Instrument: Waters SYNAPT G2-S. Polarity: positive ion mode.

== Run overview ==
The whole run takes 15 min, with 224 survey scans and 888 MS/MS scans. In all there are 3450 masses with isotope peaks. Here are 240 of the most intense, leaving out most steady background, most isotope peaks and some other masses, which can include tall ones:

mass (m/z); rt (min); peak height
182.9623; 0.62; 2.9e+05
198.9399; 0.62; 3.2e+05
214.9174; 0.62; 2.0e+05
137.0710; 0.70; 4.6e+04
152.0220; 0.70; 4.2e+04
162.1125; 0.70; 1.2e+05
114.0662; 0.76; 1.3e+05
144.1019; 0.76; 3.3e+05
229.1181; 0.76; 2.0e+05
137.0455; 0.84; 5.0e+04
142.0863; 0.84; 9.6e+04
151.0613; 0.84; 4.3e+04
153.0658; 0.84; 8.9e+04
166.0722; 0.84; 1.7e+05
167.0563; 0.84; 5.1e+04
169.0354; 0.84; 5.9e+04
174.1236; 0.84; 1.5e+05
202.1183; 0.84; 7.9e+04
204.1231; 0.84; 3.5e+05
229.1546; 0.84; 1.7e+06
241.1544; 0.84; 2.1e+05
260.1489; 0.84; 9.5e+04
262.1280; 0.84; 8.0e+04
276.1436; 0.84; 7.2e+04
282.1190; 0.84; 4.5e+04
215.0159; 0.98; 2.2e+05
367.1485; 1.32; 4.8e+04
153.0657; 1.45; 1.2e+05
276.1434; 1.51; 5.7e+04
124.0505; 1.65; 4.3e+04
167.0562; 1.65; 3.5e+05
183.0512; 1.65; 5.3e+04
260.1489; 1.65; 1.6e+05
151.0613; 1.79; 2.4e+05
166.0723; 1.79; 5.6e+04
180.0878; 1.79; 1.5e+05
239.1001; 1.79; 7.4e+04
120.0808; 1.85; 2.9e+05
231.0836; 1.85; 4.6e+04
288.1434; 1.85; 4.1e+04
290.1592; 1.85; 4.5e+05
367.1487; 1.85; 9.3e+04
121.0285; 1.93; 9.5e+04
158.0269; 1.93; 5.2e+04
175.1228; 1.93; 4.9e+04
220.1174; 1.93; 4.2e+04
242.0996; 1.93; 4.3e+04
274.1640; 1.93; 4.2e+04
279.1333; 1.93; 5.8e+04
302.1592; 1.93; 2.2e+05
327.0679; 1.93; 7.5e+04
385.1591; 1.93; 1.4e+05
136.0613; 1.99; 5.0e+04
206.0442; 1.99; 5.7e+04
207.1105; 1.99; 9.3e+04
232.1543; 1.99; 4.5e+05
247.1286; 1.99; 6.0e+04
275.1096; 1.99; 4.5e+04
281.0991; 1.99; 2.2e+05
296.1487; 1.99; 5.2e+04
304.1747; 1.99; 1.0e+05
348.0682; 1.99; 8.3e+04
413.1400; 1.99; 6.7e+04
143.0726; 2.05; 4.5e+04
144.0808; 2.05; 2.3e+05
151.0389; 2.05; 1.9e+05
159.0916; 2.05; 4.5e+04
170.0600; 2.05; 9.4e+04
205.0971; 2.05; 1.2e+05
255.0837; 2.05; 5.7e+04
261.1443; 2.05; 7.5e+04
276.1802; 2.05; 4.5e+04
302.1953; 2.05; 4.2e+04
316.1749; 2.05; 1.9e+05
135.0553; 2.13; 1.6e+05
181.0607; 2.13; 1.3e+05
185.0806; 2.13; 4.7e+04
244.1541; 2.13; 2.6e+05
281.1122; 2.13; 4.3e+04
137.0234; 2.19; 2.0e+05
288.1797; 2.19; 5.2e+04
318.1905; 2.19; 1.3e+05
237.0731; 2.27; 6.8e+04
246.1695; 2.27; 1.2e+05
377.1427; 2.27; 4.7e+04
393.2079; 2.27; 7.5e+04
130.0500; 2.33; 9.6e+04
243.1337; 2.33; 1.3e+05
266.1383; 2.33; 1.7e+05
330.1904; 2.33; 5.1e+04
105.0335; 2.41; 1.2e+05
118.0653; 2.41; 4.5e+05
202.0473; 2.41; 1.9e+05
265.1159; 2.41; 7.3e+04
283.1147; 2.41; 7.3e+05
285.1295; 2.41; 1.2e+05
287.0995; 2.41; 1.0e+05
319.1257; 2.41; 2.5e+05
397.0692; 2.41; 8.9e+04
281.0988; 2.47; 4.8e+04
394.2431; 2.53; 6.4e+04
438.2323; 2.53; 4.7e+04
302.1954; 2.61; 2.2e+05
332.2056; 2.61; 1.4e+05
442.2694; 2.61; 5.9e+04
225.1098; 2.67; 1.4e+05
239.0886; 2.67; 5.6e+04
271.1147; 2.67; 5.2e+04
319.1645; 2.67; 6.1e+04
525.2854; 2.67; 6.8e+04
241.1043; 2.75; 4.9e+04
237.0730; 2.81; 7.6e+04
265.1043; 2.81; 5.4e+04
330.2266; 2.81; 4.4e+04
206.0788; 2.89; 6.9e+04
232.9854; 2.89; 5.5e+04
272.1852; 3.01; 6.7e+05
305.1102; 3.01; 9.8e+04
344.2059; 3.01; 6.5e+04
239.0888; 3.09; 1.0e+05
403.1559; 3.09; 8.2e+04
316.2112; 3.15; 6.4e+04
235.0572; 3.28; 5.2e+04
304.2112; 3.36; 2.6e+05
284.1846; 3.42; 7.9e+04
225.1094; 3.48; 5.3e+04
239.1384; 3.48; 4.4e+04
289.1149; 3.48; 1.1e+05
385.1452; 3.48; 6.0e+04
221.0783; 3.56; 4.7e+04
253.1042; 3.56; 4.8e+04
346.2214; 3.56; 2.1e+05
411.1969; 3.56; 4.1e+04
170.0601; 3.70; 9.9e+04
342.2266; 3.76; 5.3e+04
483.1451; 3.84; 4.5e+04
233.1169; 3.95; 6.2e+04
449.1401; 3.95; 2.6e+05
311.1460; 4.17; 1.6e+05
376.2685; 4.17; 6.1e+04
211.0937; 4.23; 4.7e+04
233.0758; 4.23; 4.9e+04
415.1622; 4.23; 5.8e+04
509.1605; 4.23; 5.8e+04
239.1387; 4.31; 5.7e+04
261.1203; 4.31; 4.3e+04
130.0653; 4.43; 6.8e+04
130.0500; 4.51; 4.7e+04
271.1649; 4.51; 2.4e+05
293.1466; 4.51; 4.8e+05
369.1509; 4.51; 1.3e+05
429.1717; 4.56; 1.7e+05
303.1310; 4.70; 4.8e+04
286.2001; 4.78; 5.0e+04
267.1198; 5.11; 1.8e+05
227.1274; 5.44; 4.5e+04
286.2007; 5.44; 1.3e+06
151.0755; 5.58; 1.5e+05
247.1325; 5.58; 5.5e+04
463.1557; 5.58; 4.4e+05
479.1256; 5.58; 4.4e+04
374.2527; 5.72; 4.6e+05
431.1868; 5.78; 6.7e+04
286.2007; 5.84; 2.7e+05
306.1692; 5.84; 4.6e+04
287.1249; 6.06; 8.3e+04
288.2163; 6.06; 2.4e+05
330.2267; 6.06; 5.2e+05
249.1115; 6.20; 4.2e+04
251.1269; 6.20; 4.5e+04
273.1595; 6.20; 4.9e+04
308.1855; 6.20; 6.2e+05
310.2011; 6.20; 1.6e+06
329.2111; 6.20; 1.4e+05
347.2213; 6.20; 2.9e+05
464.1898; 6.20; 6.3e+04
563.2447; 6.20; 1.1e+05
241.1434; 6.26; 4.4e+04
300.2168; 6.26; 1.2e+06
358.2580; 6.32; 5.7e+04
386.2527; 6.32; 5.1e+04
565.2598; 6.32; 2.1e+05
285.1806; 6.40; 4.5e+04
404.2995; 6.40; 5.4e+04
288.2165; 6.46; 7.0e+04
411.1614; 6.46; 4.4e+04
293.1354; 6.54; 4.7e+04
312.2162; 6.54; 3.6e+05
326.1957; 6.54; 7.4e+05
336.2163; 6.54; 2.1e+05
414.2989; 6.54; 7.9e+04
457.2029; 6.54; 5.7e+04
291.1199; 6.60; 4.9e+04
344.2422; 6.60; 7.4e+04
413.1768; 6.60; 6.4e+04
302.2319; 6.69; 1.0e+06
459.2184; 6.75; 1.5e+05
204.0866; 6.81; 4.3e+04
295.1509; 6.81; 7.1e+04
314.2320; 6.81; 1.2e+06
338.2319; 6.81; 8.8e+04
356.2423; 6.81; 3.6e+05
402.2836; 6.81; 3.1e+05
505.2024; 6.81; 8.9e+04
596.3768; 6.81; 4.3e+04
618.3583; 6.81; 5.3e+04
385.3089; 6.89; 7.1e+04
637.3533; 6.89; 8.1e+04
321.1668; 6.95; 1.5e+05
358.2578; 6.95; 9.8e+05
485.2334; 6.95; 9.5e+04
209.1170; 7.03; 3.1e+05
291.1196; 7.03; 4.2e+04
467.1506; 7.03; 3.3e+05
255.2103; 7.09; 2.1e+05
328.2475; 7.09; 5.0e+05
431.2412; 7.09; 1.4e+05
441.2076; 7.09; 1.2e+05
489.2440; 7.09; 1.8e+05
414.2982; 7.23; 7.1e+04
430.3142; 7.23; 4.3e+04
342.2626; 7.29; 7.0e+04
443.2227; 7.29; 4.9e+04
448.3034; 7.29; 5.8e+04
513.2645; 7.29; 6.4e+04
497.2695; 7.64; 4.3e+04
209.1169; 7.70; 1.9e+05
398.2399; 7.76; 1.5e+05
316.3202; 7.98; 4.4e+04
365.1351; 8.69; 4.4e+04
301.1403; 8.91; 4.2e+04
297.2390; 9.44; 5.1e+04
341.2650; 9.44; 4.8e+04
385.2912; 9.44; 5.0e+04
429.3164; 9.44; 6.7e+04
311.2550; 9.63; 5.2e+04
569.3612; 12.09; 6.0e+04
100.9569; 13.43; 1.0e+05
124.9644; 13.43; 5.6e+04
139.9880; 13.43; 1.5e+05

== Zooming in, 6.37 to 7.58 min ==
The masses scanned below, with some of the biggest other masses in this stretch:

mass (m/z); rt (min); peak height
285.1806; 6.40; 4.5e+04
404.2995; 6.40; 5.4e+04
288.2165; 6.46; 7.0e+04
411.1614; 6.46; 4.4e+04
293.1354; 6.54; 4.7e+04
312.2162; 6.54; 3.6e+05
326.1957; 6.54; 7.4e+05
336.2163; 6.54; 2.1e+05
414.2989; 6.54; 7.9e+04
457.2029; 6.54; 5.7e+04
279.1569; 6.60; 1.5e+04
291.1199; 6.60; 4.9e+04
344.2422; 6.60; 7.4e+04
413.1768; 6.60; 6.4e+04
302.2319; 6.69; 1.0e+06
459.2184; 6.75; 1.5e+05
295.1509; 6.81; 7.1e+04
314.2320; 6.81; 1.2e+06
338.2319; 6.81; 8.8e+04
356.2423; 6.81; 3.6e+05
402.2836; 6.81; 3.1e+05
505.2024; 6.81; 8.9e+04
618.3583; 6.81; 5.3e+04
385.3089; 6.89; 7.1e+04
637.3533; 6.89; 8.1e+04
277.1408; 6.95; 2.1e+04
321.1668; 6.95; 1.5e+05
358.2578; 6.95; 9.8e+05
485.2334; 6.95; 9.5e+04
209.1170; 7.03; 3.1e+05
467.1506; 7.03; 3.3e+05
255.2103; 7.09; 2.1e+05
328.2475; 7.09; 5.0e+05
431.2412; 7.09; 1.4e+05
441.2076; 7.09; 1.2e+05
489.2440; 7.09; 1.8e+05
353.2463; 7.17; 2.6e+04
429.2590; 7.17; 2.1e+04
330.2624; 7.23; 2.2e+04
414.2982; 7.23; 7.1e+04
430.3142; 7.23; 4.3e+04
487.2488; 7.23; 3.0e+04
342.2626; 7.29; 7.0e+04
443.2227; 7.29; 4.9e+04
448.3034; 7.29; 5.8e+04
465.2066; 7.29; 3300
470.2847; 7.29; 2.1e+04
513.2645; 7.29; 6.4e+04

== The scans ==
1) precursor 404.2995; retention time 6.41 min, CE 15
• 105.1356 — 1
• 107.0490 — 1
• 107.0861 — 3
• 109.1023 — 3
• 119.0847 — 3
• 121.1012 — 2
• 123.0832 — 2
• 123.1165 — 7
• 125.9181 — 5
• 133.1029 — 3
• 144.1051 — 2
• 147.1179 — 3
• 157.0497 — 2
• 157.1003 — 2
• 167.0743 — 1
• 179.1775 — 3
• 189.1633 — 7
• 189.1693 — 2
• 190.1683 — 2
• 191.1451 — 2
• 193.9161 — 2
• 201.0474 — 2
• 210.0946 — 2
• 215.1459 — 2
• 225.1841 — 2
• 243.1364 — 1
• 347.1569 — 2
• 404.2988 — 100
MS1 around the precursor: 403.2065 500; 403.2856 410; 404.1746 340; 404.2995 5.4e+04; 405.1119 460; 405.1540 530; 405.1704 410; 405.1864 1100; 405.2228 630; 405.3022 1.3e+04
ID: Low-mass fragments fit 147.1179 C11H15+, 121.1012 C9H13+, 109.1023 C8H13+, 107.0861 C8H11+.

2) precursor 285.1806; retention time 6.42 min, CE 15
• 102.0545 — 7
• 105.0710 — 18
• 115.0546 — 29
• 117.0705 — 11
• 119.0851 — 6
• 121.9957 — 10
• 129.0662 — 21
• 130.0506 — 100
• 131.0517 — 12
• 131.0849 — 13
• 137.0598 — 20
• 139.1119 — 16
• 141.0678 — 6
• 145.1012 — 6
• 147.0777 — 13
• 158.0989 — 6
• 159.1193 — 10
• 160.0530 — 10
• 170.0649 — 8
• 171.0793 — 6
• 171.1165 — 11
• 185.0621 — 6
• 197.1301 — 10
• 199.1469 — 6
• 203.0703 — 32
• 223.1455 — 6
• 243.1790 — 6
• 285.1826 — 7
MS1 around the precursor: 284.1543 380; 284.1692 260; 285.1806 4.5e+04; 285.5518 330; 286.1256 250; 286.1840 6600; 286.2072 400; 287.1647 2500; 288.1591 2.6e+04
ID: Ion formula probably C14H25N2O4+. Confidence 0.58.
Annotated peaks: m/z 102.0545 C4H8NO2+ | m/z 105.0710 C8H9+ | m/z 115.0546 C9H7+ | m/z 117.0705 C9H9+ | m/z 119.0851 C9H11+ | m/z 129.0662 C5H9N2O2+ | m/z 130.0506 C5H8NO3+ | m/z 131.0849 C10H11+ | m/z 137.0598 C8H9O2+ | m/z 139.1119 C9H15O+ | m/z 145.1012 C11H13+ | m/z 147.0777 C5H11N2O3+ | m/z 171.0793 C12H11O+ | m/z 171.1165 C13H15+ | m/z 197.1301 C10H17N2O2+ loss of C4H8O2 | m/z 223.1455 C12H19N2O2+ loss of C2H6O2 | m/z 285.1826 C14H25N2O4+ precursor

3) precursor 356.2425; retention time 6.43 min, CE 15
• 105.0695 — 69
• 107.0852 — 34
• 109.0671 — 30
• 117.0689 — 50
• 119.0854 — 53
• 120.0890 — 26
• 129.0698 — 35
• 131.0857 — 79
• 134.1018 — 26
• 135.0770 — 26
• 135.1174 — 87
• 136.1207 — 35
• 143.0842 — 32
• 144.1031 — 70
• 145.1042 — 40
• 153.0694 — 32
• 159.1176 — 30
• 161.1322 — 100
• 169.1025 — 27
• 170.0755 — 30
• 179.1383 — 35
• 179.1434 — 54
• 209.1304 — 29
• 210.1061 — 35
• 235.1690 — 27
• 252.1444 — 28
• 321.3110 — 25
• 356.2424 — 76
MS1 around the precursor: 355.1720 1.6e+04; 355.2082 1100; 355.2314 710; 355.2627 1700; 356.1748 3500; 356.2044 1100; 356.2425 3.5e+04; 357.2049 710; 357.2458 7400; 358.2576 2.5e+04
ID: Ion formula probably C19H34NO5+. This scan alone may not settle the call. Confidence 0.80.
Annotated peaks: m/z 105.0695 C8H9+ | m/z 107.0852 C8H11+ | m/z 117.0689 C9H9+ | m/z 119.0854 C9H11+ | m/z 129.0698 C10H9+ | m/z 131.0857 C10H11+ | m/z 135.1174 C10H15+ | m/z 144.1031 C7H14NO2+ | m/z 153.0694 C12H9+ | m/z 159.1176 C12H15+ | m/z 161.1322 C12H17+ | m/z 169.1025 C13H13+ | m/z 179.1434 C12H19O+ | m/z 235.1690 C15H23O2+ | m/z 356.2424 C19H34NO5+ precursor

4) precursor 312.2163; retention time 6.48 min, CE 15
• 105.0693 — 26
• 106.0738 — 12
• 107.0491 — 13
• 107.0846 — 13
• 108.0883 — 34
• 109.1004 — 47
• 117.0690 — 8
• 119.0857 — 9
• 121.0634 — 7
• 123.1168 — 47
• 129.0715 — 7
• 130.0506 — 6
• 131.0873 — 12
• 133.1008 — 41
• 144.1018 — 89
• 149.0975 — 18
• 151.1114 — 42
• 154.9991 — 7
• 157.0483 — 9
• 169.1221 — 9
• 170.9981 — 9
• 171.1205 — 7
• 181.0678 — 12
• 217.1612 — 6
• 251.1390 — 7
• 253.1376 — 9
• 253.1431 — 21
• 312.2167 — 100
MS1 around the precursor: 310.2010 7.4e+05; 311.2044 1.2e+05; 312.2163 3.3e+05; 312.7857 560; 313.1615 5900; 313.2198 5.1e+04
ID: Ion formula probably C17H30NO4+. Confidence 0.84.
Annotated peaks: m/z 105.0693 C8H9+ | m/z 107.0491 C7H7O+ | m/z 107.0846 C8H11+ | m/z 109.1004 C8H13+ | m/z 117.0690 C9H9+ | m/z 119.0857 C9H11+ | m/z 123.1168 C9H15+ | m/z 130.0506 C5H8NO3+ | m/z 133.1008 C10H13+ | m/z 144.1018 C7H14NO2+ | m/z 149.0975 C10H13O+ | m/z 151.1114 C10H15O+ | m/z 157.0483 C7H9O4+ | m/z 169.1221 C10H17O2+ | m/z 253.1431 C14H21O4+ loss of C3H9N | m/z 312.2167 C17H30NO4+ precursor

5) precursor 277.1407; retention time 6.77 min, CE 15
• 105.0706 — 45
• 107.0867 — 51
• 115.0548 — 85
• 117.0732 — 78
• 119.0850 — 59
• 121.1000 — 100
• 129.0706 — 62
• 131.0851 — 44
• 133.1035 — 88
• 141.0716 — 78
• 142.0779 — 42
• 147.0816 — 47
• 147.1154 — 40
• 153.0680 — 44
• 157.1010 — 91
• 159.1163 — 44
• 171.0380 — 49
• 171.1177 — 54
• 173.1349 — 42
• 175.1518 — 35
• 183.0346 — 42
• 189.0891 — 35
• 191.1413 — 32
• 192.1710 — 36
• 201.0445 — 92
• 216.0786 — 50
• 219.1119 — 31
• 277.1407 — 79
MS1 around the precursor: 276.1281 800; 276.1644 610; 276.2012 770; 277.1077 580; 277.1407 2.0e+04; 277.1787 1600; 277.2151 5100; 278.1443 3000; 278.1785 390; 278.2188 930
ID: Ion formula probably C14H22NaO4+. This ion alone may not settle the call. Confidence 0.70.
Annotated peaks: m/z 105.0706 C8H9+ | m/z 107.0867 C8H11+ | m/z 115.0548 C9H7+ | m/z 119.0850 C9H11+ | m/z 129.0706 C10H9+ | m/z 131.0851 C10H11+ | m/z 147.0816 C10H11O+ | m/z 157.1010 C12H13+ | m/z 159.1163 C12H15+ | m/z 171.1177 C13H15+ | m/z 189.0891 C10H14NaO2+ loss of C4H8O2 | m/z 191.1413 C11H20NaO+ loss of C3H2O3 | m/z 277.1407 C14H22NaO4+ precursor

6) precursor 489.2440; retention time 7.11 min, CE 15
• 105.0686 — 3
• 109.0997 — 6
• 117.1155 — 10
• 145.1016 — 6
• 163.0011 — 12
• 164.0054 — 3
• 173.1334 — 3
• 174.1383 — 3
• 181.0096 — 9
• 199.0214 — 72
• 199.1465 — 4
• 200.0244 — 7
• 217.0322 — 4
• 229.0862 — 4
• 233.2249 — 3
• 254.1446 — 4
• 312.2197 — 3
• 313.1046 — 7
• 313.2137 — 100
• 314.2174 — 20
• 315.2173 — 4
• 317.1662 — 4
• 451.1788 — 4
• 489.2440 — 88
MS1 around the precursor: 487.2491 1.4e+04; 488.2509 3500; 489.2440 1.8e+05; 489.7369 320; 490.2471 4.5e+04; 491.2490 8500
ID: Likely Androsterone glucuronide, CC12CCC3C(CCC4CC(OC5OC(C(=O)O)C(O)C(O)C5O)CCC43C)C1CCC2=O or a close isomer (C25H38O8, [M+Na]+). Confidence 0.85.
Annotated peaks: m/z 145.1016 C11H13+ | m/z 163.0011 C6H4NaO4+ | m/z 181.0096 C6H6NaO5+ | m/z 199.0214 C6H8NaO6+ | m/z 217.0322 C6H10NaO7+ | m/z 313.1046 C16H18NaO5+ | m/z 313.2137 C19H30NaO2+ | m/z 489.2440 C25H38NaO8+ precursor

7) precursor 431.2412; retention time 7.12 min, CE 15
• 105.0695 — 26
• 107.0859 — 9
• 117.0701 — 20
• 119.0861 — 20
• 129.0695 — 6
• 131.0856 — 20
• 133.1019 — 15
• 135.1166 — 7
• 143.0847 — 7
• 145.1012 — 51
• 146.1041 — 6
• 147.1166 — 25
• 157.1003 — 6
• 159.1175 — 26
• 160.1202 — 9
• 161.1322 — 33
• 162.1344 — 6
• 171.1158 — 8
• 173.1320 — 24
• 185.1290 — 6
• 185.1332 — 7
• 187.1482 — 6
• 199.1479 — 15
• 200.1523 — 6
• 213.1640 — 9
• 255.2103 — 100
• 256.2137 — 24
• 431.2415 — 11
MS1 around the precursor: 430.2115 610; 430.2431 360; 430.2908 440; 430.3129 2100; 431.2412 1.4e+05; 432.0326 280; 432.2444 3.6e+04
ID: Likely Androsterone glucuronide, CC12CCC3C(CCC4CC(OC5OC(C(=O)O)C(O)C(O)C5O)CCC43C)C1CCC2=O or a close isomer (C25H38O8, [M+H-2H2O]+). Confidence 0.81.
Annotated peaks: m/z 105.0695 C8H9+ | m/z 107.0859 C8H11+ | m/z 117.0701 C9H9+ | m/z 119.0861 C9H11+ | m/z 129.0695 C10H9+ | m/z 131.0856 C10H11+ | m/z 133.1019 C10H13+ | m/z 135.1166 C10H15+ | m/z 143.0847 C11H11+ | m/z 145.1012 C11H13+ | m/z 147.1166 C11H15+ | m/z 157.1003 C12H13+ | m/z 159.1175 C12H15+ | m/z 161.1322 C12H17+ | m/z 171.1158 C13H15+ | m/z 173.1320 C13H17+ | m/z 185.1332 C14H17+ | m/z 187.1482 C14H19+ | m/z 199.1479 C15H19+ | m/z 213.1640 C16H21+ | m/z 255.2103 C19H27+ | m/z 431.2415 C25H35O6+ precursor

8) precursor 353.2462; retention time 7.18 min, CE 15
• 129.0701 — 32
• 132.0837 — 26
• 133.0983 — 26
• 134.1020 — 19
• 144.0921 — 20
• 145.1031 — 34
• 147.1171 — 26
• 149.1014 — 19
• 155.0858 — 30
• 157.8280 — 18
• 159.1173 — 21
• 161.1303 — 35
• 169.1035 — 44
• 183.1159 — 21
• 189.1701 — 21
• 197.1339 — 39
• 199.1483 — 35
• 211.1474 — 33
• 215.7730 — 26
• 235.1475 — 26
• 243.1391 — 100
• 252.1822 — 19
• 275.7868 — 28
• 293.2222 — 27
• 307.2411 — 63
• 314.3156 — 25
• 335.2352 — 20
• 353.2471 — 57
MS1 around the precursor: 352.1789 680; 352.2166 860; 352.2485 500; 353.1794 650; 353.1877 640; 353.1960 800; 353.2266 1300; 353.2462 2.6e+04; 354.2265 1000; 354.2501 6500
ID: Composition C24H33O2+; not identified further.

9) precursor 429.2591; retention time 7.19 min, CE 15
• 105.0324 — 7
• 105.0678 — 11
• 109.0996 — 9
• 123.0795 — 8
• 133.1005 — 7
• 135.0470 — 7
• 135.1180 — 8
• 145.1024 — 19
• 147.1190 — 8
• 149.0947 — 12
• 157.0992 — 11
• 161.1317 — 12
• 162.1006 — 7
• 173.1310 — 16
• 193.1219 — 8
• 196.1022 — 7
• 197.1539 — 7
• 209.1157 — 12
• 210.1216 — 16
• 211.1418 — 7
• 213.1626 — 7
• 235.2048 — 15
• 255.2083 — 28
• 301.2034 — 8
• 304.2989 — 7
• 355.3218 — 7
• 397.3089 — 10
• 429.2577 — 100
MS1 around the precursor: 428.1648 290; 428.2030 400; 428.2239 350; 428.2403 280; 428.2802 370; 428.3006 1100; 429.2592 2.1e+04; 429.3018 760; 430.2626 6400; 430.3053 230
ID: Low-mass fragments fit 145.1024 C11H13+, 135.1180 C10H15+. Tentative formulas, best first: C24H38NaO5+, score 0.08.

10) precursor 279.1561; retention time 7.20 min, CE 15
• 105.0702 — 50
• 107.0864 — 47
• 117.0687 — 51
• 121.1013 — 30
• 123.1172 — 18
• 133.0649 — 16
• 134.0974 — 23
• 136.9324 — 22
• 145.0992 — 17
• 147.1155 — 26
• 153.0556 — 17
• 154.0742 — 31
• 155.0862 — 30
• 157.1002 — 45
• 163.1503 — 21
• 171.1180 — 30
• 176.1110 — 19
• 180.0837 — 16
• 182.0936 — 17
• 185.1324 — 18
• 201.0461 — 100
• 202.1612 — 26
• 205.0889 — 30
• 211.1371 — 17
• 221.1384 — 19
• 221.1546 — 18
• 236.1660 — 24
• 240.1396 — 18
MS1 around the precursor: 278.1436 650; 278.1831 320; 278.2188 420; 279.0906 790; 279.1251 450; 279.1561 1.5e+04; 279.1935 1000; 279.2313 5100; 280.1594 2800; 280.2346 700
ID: Losses from the precursor: C5H8O4 to 147.1155. Low-mass fragments fit 171.1180 C13H15+, 123.1172 C9H15+, 121.1013 C9H13+, 107.0864 C8H11+.

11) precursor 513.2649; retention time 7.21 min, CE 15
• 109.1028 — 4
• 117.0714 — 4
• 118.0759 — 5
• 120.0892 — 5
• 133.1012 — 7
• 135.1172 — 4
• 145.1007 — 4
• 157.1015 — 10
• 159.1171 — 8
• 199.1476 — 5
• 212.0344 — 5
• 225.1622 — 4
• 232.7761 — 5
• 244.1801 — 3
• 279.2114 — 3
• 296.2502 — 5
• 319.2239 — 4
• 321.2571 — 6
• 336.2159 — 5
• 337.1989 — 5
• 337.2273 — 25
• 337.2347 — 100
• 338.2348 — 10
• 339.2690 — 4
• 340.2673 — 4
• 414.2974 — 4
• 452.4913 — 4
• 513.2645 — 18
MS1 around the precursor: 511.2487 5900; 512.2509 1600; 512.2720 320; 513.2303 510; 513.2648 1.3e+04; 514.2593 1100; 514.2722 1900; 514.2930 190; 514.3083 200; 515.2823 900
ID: Likely formula C24H42O10 ([M+Na]+, ion C24H42NaO10+). This scan alone may not settle the call. Confidence 0.74.
Annotated peaks: m/z 133.1012 C10H13+ | m/z 145.1007 C11H13+ | m/z 157.1015 C12H13+ | m/z 159.1171 C12H15+ | m/z 337.2347 C18H34NaO4+ | m/z 339.2690 C22H36NaO+ | m/z 513.2645 C24H42NaO10+ precursor
Candidates for C24H42O10 [M+Na]+, with the chance of each: 10-Hydroxy-octadec-12Z-enoate-9-glucuronide, CCCCCC=CCC(O)C(CCCCCCCC(=O)O)OC1OC(C(=O)O)C(O)C(O)C1O (0.06) | 9-Hydroxy-10-O-glucuronoside-12Z-octadecenoate, CCCCCC=CCC(OC1OC(C(=O)O)C(O)C(O)C1O)C(O)CCCCCCCC(=O)O (0.05) | 12-Hydroxy-13-O-glucuronoside-octadec-9Z-enoate, CCCCCC(O)C(CC=CCCCCCCCC(=O)O)OC1OC(C(=O)O)C(O)C(O)C1O (0.04) | 12-O-Glucuronoside-13-hydroxyoctadec-9Z-enoate, CCCCCC(OC1OC(C(=O)O)C(O)C(O)C1O)C(O)CC=CCCCCCCCC(=O)O (0.04) | other (0.81)

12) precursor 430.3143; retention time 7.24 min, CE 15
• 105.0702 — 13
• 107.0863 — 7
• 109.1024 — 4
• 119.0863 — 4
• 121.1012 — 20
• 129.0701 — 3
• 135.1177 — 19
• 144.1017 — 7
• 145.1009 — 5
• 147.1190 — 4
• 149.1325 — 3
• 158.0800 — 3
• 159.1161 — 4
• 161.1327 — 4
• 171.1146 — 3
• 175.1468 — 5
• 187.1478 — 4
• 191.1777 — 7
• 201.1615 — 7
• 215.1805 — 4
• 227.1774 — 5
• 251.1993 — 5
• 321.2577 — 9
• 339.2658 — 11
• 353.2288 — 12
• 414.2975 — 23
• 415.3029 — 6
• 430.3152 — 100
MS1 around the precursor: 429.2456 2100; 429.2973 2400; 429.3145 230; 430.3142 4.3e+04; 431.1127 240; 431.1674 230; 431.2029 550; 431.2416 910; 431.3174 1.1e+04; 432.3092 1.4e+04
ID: Low-mass fragments fit 161.1327 C12H17+, 149.1325 C11H17+, 135.1177 C10H15+, 129.0701 C10H9+, 121.1012 C9H13+, 119.0863 C9H11+, 109.1024 C8H13+, 107.0863 C8H11+, 105.0702 C8H9+.

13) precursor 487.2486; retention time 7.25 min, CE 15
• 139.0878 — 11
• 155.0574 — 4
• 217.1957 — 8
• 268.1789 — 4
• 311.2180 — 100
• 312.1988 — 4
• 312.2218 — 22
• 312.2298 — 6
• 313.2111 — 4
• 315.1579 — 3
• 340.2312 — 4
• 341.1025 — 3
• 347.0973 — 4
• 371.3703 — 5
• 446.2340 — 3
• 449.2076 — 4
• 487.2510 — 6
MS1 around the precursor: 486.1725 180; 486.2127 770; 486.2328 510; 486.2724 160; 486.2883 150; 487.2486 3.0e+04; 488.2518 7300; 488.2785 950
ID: Losses from the precursor: C6H8O6 to 311.2180. Low-mass fragments fit 139.0878 C7H11N2O+.

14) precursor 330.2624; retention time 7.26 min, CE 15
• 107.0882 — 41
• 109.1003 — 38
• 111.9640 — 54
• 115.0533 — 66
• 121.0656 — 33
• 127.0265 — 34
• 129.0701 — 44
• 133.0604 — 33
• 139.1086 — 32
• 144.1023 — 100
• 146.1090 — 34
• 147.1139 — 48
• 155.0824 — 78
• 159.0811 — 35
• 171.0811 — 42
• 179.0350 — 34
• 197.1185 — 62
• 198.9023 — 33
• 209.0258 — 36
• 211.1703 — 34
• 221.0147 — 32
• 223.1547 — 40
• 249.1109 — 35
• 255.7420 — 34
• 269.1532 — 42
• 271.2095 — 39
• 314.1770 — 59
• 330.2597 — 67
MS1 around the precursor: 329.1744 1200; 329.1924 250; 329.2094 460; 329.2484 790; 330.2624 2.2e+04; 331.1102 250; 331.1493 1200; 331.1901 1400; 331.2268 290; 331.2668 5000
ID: Ion formula probably C18H36NO4+. This scan alone may not settle the call. Some main peaks are unassigned, so the spectrum may be mixed.

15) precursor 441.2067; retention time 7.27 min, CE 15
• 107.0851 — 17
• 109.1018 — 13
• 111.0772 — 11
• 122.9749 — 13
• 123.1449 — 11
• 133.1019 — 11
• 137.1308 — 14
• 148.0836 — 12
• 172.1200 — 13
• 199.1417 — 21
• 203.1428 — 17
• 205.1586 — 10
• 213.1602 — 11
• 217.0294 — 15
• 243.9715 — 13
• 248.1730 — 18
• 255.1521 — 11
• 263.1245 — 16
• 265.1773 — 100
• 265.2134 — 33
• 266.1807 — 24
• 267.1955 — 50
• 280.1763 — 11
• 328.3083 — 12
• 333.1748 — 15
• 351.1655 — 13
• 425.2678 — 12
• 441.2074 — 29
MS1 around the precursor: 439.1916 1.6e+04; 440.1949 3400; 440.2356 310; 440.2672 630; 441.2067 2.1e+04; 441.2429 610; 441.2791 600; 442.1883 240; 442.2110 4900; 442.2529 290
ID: Losses from the precursor: C6H8O6 to 265.1773. Low-mass fragments fit 133.1019 C10H13+, 109.1018 C8H13+.

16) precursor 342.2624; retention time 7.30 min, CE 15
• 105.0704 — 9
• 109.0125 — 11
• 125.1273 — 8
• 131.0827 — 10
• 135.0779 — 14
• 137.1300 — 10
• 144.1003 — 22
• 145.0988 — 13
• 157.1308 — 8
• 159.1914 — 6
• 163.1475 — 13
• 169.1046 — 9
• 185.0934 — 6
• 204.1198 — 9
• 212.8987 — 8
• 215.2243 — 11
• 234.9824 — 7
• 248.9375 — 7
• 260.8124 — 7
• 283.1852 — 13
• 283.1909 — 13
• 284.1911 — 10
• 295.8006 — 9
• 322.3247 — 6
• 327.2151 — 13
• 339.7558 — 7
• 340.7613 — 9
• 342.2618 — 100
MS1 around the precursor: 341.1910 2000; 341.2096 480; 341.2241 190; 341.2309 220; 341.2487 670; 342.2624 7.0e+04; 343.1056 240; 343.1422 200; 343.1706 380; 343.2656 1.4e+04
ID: Ion formula probably C19H36NO4+. This scan alone may not settle the call.

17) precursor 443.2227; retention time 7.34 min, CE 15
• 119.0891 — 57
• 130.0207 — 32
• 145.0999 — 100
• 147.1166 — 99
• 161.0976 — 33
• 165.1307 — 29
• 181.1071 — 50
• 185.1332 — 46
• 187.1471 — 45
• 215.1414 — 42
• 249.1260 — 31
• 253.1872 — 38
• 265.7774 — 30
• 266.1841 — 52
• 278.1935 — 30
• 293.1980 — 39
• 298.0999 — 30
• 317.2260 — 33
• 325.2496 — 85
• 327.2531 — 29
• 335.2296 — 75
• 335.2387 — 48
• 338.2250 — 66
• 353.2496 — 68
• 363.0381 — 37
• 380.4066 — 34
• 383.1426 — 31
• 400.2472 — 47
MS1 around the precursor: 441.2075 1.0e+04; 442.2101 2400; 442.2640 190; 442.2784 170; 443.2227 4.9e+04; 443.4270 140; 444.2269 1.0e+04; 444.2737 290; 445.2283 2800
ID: Ion formula probably C20H36NaO9+. This scan alone may not settle the call.

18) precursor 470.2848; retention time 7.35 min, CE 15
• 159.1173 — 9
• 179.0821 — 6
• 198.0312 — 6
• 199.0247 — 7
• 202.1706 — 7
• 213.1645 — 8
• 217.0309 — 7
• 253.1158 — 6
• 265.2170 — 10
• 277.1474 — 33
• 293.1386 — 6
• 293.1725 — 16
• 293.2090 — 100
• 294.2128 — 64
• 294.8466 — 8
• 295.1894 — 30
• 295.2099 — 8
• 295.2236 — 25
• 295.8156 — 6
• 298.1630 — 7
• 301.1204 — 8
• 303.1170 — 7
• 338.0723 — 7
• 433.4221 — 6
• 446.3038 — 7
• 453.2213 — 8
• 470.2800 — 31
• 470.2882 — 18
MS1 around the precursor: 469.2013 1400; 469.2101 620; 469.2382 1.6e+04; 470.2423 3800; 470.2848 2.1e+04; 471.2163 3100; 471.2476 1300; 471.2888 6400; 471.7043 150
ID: Ion formula probably C26H41NNaO5+. This scan alone may not settle the call. Confidence 0.82.
Annotated peaks: m/z 159.1173 C12H15+ | m/z 213.1645 C16H21+ | m/z 265.2170 C17H29O2+ | m/z 295.2236 C16H32NaO3+ | m/z 470.2882 C26H41NNaO5+ precursor

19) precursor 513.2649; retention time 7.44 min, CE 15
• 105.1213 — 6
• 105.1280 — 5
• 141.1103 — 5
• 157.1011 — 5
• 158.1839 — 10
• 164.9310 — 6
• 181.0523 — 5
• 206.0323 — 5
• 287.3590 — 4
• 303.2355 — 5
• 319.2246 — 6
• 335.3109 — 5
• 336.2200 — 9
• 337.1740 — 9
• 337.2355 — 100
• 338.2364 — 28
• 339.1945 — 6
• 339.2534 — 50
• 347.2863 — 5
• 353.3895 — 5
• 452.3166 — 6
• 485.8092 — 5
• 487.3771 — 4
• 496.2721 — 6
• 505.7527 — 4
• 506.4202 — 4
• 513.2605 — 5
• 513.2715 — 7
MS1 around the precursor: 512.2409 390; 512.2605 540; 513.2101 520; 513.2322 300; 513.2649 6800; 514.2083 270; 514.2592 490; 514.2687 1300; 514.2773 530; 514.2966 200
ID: Likely formula C24H42O10 ([M+Na]+, ion C24H42NaO10+). Confidence 0.74. Likely class: Fatty Acyls. This scan alone may not settle the call.
Annotated peaks: m/z 157.1011 C12H13+ | m/z 337.2355 C18H34NaO4+ | m/z 339.1945 C22H27O3+ | m/z 513.2715 C24H42NaO10+ precursor
Candidates for C24H42O10 [M+Na]+, with the chance of each: 10-Hydroxy-octadec-12Z-enoate-9-glucuronide, CCCCCC=CCC(O)C(CCCCCCCC(=O)O)OC1OC(C(=O)O)C(O)C(O)C1O (0.06) | 9-Hydroxy-10-O-glucuronoside-12Z-octadecenoate, CCCCCC=CCC(OC1OC(C(=O)O)C(O)C(O)C1O)C(O)CCCCCCCC(=O)O (0.05) | 12-Hydroxy-13-O-glucuronoside-octadec-9Z-enoate, CCCCCC(O)C(CC=CCCCCCCCC(=O)O)OC1OC(C(=O)O)C(O)C(O)C1O (0.04) | 12-O-Glucuronoside-13-hydroxyoctadec-9Z-enoate, CCCCCC(OC1OC(C(=O)O)C(O)C(O)C1O)C(O)CC=CCCCCCCCC(=O)O (0.04) | other (0.81)

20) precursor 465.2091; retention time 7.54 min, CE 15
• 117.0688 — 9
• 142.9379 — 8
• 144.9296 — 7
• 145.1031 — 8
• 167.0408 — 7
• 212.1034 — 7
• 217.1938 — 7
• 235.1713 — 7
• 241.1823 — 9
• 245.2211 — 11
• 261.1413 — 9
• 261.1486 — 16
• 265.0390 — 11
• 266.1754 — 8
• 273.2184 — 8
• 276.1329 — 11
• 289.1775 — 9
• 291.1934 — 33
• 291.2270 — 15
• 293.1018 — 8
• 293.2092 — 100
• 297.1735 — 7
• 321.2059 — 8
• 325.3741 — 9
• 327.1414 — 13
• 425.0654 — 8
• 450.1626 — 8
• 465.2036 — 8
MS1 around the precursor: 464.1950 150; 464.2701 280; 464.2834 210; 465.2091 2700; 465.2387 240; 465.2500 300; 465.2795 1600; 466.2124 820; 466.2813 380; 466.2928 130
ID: Ion formula probably C22H34NaO9+. The call may need more than this one scan. Confidence 0.70. The spectrum may be mixed.
Annotated peaks: m/z 235.1713 C15H23O2+ | m/z 273.2184 C17H30NaO+ | m/z 289.1775 C16H26NaO3+

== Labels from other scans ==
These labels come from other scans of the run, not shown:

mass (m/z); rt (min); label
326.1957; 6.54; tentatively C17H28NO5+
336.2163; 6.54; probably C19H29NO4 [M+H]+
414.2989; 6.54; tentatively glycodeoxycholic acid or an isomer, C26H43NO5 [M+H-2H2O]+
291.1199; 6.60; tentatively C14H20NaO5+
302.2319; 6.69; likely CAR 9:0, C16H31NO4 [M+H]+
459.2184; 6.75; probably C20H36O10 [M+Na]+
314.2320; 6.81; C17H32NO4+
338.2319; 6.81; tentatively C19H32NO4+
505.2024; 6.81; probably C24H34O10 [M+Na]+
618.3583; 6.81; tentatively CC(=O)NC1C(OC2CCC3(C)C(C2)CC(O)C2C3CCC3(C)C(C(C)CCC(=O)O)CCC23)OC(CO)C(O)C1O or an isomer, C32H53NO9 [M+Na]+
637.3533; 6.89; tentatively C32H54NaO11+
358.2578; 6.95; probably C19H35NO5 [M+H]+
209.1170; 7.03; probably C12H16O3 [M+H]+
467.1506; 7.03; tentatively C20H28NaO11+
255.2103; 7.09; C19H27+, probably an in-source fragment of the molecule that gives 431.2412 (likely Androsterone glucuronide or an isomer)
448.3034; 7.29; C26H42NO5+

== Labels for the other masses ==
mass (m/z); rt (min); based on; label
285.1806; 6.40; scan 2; tentatively C14H25N2O4+
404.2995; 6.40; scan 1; unassigned
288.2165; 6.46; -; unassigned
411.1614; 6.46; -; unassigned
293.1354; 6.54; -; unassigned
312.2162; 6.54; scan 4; tentatively C17H30NO4+
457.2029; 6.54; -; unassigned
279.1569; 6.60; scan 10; unassigned
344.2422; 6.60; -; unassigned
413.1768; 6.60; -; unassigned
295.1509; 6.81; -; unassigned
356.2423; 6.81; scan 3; tentatively C19H34NO5+
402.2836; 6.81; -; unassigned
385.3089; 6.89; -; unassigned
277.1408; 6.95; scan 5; tentatively C14H22NaO4+
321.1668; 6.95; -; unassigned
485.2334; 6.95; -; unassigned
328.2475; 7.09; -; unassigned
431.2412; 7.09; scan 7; likely Androsterone glucuronide or an isomer, C25H38O8 [M+H-2H2O]+
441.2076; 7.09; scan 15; unassigned
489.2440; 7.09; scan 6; likely Androsterone glucuronide or an isomer, C25H38O8 [M+Na]+
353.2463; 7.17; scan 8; probably C24H33O2+
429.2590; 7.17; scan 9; unassigned
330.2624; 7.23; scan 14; tentatively C18H36NO4+ (the spectrum may be mixed)
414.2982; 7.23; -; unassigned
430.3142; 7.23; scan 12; unassigned
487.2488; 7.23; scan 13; unassigned
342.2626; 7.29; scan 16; tentatively C19H36NO4+
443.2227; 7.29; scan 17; tentatively C20H36NaO9+
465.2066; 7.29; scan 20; tentatively C22H34NaO9+ (the spectrum may be mixed)
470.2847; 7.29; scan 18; tentatively C26H41NNaO5+
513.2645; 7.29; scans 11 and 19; probably C24H42O10 [M+Na]+

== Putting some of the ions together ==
- At 7.09 min, 2 masses probably come from one molecule, likely Androsterone glucuronide or an isomer (C25H38O8): 431.2412 [M+H-2H2O]+ and 255.2103 fragment.